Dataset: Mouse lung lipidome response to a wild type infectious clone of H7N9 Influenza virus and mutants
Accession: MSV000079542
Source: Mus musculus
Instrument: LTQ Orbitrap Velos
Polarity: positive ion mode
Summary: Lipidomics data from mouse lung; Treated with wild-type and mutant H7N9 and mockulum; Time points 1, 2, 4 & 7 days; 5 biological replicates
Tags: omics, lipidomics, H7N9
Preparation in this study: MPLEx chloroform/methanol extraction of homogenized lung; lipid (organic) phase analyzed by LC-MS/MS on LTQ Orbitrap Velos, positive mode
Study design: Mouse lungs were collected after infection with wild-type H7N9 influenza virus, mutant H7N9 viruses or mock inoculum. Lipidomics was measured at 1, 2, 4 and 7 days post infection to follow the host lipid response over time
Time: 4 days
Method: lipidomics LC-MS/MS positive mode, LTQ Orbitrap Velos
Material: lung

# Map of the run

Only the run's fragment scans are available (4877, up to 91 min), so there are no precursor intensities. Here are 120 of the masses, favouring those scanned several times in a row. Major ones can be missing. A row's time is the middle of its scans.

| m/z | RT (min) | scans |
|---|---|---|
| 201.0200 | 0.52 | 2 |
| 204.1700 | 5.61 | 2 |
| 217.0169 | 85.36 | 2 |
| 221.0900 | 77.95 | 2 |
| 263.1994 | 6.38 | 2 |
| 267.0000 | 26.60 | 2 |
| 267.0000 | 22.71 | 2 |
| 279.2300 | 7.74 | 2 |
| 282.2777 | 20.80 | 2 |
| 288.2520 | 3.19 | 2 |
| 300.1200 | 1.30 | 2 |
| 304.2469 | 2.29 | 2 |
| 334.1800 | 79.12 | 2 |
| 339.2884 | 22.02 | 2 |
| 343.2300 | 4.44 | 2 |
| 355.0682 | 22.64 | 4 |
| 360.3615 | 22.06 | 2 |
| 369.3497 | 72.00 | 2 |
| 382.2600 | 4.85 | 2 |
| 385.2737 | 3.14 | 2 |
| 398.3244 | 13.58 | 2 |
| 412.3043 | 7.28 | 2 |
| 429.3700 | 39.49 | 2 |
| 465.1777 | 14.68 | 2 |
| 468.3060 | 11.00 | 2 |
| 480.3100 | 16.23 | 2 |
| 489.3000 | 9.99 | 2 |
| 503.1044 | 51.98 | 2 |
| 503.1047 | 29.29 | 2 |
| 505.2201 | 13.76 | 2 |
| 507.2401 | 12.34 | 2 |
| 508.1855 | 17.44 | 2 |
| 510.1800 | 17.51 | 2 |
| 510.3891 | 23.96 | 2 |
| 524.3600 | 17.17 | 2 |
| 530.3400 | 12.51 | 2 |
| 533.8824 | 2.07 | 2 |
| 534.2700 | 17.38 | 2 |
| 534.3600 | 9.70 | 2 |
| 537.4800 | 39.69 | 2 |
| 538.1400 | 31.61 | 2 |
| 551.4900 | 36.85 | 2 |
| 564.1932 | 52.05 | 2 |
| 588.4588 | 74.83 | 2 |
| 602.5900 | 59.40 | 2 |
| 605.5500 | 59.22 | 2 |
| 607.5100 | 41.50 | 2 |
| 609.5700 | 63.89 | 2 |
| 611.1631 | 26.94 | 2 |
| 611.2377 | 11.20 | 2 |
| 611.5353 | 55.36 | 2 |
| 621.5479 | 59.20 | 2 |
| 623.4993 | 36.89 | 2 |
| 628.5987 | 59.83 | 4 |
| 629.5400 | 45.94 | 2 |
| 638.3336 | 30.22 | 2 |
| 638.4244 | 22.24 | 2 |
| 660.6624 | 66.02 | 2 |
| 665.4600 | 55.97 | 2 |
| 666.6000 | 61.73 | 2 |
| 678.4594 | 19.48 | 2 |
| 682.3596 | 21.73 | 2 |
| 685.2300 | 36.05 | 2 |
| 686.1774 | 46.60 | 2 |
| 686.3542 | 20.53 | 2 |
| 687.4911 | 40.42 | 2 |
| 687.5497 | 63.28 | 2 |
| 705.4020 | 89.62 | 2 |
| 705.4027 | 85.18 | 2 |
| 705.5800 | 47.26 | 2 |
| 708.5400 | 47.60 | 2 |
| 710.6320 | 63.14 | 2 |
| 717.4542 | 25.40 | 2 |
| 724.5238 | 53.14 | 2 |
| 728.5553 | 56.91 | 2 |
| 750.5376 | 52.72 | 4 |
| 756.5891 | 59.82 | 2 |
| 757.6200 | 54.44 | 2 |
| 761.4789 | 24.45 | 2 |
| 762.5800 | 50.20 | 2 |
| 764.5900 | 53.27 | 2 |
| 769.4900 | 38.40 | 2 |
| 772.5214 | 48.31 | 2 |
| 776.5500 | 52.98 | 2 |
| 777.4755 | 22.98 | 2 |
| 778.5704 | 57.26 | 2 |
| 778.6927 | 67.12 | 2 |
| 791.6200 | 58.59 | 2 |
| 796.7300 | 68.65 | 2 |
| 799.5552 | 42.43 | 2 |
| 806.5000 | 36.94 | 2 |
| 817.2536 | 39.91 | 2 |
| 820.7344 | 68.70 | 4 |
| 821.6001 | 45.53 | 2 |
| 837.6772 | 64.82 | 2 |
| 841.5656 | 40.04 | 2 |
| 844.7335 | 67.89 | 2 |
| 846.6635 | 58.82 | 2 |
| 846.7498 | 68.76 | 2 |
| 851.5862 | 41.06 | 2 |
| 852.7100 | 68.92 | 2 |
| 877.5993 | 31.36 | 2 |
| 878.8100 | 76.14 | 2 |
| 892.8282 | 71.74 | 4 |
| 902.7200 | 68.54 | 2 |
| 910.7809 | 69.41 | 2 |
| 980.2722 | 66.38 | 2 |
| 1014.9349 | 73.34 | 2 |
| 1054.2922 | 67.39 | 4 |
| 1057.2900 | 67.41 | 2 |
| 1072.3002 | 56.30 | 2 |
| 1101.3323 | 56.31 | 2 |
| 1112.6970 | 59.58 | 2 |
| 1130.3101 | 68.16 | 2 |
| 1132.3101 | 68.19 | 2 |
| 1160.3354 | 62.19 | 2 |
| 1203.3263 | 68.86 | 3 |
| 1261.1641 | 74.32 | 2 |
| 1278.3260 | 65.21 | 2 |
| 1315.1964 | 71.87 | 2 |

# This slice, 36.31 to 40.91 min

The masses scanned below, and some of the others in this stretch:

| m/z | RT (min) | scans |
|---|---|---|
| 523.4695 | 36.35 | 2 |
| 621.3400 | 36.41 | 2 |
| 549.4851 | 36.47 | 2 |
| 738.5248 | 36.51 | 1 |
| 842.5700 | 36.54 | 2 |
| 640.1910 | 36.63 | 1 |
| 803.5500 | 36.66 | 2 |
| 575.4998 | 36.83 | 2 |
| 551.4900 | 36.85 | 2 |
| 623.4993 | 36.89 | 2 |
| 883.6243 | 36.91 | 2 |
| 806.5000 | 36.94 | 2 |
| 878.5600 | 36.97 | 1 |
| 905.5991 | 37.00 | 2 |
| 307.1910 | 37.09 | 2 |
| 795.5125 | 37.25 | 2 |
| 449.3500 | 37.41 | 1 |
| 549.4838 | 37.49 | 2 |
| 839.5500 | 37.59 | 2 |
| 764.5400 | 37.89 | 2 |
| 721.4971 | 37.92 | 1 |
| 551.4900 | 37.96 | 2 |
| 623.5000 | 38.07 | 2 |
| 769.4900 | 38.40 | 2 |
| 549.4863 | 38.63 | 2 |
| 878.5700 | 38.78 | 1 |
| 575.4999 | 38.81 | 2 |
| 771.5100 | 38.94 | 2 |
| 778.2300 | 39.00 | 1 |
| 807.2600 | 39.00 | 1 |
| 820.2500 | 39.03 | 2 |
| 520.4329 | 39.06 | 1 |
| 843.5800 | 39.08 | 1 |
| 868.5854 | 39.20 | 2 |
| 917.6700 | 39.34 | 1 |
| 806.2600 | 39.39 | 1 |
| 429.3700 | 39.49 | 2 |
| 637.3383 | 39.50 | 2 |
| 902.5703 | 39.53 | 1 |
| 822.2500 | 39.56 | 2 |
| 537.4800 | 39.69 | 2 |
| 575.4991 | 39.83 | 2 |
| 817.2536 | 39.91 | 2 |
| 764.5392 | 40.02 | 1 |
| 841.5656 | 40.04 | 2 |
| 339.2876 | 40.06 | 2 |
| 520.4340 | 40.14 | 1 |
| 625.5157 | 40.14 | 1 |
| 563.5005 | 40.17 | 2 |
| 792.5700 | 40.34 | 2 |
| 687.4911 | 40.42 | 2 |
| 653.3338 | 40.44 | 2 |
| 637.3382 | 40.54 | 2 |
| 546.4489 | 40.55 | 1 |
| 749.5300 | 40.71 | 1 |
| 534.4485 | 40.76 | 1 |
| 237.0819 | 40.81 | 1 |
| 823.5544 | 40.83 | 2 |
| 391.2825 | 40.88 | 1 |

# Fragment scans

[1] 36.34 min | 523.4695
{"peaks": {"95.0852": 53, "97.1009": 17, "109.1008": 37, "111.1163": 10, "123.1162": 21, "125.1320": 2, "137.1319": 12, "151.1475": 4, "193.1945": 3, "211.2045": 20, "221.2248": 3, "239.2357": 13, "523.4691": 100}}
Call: Peaks explained: 123.1162 C9H15+, 109.1008 C8H13+, 95.0852 C7H11+. The ion is C33H63O4+. Class: Glycerolipids.

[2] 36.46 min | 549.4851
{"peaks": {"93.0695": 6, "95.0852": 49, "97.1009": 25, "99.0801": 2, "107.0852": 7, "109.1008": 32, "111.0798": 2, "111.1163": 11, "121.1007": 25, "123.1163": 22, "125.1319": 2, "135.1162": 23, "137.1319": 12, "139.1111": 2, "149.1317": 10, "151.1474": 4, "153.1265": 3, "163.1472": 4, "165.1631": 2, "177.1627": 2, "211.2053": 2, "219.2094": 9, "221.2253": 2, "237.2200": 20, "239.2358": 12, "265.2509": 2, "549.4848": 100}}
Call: The ion is C35H65O4+. Class: Glycerolipids.

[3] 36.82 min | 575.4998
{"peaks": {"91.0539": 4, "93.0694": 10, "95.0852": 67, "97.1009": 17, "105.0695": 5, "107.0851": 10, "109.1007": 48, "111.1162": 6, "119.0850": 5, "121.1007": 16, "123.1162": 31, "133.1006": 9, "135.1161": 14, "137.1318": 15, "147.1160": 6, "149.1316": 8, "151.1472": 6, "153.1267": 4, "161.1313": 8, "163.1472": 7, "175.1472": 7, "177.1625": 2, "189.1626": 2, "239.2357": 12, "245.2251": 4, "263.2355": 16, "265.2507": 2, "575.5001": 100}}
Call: Assigned product ions: 123.1162 C9H15+, 109.1007 C8H13+, 97.1009 C7H13+, 95.0852 C7H11+. The ion is C37H67O4+. Class: Glycerolipids.

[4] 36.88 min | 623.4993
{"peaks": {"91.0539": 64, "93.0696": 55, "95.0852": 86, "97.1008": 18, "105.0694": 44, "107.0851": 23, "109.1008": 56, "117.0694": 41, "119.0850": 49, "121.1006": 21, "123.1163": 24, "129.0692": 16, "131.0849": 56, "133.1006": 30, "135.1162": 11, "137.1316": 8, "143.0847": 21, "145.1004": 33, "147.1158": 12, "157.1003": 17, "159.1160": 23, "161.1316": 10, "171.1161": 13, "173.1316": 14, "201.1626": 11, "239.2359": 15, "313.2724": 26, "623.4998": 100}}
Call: The ion is C41H67O4+. Class: Glycerolipids.

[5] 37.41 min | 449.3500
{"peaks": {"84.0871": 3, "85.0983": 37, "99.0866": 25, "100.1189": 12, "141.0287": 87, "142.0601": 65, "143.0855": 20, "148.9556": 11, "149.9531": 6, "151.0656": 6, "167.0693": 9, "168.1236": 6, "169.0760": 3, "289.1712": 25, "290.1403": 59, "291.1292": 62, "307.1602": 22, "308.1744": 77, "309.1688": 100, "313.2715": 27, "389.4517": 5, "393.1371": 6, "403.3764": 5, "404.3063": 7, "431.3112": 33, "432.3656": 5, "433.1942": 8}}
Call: Small ions: 168.1236 C7H14N5+, 143.0855 C11H11+, 142.0601 C5H8N3O2+, 141.0287 C5H5N2O3+.

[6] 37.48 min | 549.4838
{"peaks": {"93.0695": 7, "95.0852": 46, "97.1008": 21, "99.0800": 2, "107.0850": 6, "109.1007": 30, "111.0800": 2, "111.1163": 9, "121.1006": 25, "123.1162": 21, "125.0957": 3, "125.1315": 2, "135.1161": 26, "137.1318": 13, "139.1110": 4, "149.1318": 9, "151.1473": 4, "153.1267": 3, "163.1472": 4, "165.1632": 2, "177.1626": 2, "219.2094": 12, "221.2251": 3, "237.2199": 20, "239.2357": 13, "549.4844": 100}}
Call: Peaks explained: 135.1161 C10H15+, 109.1007 C8H13+, 95.0852 C7H11+. Likely formula C35H66O5 ([M+H-H2O]+, ion C35H65O4+).

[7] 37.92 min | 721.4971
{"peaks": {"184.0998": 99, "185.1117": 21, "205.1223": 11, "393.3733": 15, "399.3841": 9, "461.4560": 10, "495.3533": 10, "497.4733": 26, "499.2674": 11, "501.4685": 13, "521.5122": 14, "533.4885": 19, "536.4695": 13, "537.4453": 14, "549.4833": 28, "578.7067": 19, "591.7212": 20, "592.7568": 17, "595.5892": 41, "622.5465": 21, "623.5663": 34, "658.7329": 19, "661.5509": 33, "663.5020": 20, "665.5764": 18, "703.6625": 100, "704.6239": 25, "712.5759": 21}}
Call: Fragments: 549.4833 C35H65O4+, 533.4885 C35H65O3+. Tentative composition C38H74O10P+. Much of the strong signal is not assigned to this ion.

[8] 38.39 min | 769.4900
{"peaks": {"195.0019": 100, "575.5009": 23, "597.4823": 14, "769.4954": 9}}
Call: Likely formula C40H75O10P ([M+Na]+, ion C40H75NaO10P+). Class: Glycerophospholipids.

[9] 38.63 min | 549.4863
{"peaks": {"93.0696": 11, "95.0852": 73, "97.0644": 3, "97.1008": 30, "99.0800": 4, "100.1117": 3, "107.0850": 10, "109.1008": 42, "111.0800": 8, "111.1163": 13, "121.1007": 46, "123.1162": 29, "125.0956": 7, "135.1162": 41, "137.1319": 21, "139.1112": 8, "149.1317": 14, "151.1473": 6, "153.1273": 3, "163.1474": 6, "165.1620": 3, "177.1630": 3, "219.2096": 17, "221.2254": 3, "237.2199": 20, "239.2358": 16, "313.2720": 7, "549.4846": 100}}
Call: Fragments: 121.1007 C9H13+, 109.1008 C8H13+, 95.0852 C7H11+. Likely formula C35H66O5 ([M+H-H2O]+, ion C35H65O4+). Class: Glycerolipids.

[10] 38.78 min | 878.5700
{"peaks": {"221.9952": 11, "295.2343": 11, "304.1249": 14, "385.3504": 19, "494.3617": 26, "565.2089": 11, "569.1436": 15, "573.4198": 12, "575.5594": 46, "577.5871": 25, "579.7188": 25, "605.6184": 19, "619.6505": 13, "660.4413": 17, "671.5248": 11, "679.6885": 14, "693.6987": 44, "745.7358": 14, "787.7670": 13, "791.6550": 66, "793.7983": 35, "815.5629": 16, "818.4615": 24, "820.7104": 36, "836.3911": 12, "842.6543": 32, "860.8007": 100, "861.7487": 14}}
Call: Tentative composition C45H85NO13P+. Much of the strong signal is not assigned to this ion.

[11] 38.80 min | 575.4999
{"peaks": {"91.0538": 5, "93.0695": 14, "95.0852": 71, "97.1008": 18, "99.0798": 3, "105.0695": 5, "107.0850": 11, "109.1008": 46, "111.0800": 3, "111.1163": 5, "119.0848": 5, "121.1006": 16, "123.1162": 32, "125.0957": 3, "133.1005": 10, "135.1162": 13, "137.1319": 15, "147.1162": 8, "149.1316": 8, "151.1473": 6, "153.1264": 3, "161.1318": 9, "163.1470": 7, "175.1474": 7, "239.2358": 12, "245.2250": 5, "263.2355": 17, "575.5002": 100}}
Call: Fragment formulas: 123.1162 C9H15+, 109.1008 C8H13+, 95.0852 C7H11+. The ion is C37H67O4+. Class: Glycerolipids.

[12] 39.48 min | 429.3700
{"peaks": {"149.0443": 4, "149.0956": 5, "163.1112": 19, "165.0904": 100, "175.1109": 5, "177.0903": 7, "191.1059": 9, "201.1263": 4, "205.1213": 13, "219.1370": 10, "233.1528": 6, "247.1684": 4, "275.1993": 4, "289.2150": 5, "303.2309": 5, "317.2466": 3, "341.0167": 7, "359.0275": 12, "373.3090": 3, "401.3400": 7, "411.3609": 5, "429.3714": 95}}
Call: The ion is C29H49O2+. Class: Prenol lipids.

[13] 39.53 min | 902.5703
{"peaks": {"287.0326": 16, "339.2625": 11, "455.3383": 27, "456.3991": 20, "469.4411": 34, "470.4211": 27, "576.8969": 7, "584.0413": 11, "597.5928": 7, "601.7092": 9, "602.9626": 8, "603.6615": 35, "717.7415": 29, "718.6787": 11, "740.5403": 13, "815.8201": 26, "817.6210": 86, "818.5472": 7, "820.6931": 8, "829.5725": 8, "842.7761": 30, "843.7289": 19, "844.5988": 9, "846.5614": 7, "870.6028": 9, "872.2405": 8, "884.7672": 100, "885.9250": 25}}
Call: Tentative composition C47H85NO13P+. Much of the strong signal is not assigned to this ion.

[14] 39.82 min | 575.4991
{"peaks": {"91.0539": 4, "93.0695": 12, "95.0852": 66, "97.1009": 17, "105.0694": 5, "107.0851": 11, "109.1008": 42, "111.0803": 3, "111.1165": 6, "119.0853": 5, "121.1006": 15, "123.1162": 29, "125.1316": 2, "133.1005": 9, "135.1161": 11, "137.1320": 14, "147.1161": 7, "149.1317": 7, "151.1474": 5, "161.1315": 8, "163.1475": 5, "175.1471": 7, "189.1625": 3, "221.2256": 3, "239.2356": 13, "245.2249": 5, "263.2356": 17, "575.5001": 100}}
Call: Assigned product ions: 123.1162 C9H15+, 109.1008 C8H13+, 95.0852 C7H11+. Likely formula C37H68O5 ([M+H-H2O]+, ion C37H67O4+). Class: Glycerolipids.

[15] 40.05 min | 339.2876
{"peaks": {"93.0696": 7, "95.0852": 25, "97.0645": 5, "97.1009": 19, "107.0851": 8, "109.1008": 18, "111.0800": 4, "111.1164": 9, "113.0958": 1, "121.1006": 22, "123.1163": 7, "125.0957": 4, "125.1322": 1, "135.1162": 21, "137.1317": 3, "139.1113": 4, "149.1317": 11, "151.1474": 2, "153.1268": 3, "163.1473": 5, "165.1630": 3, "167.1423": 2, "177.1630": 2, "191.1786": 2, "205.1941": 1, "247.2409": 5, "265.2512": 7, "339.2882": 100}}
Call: Fragments: 135.1162 C10H15+, 121.1006 C9H13+, 95.0852 C7H11+. The ion is C21H39O3+.

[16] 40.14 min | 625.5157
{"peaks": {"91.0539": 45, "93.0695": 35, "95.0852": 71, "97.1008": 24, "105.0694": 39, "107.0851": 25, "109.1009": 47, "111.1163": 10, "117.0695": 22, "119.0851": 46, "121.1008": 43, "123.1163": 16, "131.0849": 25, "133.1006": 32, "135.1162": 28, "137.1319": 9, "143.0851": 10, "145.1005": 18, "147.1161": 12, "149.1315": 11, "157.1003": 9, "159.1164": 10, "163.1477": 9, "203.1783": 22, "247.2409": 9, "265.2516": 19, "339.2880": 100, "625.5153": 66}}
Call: Fragment formulas: 339.2880 C21H39O3+, 109.1009 C8H13+, 95.0852 C7H11+. Likely formula C41H70O5 ([M+H-H2O]+, ion C41H69O4+). Class: Glycerolipids.

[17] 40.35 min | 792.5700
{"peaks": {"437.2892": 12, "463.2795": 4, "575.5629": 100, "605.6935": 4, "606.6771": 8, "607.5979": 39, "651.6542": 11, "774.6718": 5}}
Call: Assigned ions: 607.5979 C40H79O3+, 463.2795 C23H44O7P+. Tentative composition C42H83NO10P+. Class: Glycerophospholipids.

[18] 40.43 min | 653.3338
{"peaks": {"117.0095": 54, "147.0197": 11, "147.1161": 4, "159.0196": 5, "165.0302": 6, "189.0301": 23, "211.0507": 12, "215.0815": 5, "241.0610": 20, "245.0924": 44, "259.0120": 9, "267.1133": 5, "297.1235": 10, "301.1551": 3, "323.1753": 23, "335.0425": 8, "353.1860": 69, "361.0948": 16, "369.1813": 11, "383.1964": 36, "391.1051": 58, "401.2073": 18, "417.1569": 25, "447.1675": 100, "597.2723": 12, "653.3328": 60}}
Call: Mass differences fit C4H8 to 597.2723. Assigned ions: 447.1675 C20H33O7P2+, 391.1051 C16H25O7P2+, 353.1860 C19H30O4P+. Tentative composition C34H55O8P2+.

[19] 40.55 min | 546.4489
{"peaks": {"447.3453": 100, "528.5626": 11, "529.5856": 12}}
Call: Tentative composition C34H60NO4+.

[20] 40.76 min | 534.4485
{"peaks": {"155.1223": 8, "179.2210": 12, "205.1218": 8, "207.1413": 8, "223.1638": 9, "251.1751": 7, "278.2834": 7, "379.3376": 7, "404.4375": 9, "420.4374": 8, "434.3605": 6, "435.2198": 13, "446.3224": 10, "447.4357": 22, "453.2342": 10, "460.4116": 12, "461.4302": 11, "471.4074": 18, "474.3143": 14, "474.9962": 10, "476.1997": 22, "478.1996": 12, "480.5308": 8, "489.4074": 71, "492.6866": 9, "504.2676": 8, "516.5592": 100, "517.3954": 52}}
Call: Tentative composition C33H60NO4+. Much of the strong signal is not assigned to this ion.

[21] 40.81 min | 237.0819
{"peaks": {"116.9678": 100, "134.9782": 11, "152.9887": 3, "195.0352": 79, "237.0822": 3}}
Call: Reads as inorganic or metal-containing ion.

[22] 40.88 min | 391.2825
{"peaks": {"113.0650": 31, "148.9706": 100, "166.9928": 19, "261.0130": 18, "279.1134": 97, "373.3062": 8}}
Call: Tentative composition C24H39O4+. This scan alone may not settle the call. Much of the strong signal is not assigned to this ion.

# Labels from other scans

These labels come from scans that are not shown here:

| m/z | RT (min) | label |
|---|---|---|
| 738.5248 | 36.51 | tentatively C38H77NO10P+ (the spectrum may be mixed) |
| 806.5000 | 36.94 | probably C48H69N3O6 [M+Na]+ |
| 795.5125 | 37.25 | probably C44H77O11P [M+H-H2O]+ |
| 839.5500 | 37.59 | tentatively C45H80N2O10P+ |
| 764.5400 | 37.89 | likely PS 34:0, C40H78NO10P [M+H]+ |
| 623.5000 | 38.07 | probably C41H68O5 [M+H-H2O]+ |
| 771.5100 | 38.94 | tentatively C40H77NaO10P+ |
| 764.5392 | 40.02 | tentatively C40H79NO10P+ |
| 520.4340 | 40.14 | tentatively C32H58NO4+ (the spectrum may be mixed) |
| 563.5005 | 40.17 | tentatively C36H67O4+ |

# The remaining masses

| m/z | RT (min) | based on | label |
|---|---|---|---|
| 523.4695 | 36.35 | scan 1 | C33H63O4+ |
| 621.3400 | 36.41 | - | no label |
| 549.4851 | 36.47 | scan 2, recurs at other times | C35H65O4+ (perhaps background, or a peak's tail) |
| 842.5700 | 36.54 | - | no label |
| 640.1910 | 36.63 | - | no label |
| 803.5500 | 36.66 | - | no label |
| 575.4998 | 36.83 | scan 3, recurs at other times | C37H67O4+ (perhaps background, or a peak's tail) |
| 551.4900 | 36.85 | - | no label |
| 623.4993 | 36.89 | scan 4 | C41H67O4+ |
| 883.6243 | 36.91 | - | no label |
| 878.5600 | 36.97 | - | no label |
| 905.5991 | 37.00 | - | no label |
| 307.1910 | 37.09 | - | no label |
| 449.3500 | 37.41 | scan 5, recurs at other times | no label (perhaps background, or a peak's tail) |
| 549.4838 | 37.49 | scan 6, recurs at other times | probably C35H66O5 [M+H-H2O]+ (perhaps background, or a peak's tail) |
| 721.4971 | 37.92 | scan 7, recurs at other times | tentatively C38H74O10P+ (the spectrum may be mixed) (perhaps background, or a peak's tail) |
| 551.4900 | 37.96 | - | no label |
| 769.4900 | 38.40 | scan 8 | probably C40H75O10P [M+Na]+ |
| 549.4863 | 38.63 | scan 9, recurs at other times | probably C35H66O5 [M+H-H2O]+ (perhaps background, or a peak's tail) |
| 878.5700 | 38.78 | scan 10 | tentatively C45H85NO13P+ (the spectrum may be mixed) |
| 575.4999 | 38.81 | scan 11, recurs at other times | C37H67O4+ (perhaps background, or a peak's tail) |
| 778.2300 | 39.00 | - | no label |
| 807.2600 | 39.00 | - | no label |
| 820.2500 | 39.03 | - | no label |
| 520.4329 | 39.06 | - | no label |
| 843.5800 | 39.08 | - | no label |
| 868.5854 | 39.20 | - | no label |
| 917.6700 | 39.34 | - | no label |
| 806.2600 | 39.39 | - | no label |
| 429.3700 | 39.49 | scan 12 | C29H49O2+ |
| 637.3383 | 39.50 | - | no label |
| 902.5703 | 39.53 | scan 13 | tentatively C47H85NO13P+ (the spectrum may be mixed) |
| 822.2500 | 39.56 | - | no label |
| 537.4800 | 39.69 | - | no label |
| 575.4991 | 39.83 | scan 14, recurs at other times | probably C37H68O5 [M+H-H2O]+ (perhaps background, or a peak's tail) |
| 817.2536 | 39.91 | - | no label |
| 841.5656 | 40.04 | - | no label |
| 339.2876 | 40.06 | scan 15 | C21H39O3+ |
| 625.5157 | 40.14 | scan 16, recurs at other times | probably C41H70O5 [M+H-H2O]+ (perhaps background, or a peak's tail) |
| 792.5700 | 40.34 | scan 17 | tentatively C42H83NO10P+ |
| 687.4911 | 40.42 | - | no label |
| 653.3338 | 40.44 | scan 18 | tentatively C34H55O8P2+ |
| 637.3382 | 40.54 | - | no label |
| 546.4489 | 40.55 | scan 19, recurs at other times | tentatively C34H60NO4+ (perhaps background, or a peak's tail) |
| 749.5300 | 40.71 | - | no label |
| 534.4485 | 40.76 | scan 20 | tentatively C33H60NO4+ (the spectrum may be mixed) |
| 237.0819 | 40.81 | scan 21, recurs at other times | probably an inorganic or metal-containing ion (perhaps background, or a peak's tail) |
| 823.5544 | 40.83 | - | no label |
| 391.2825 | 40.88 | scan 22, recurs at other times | tentatively C24H39O4+ (the spectrum may be mixed) (perhaps background, or a peak's tail) |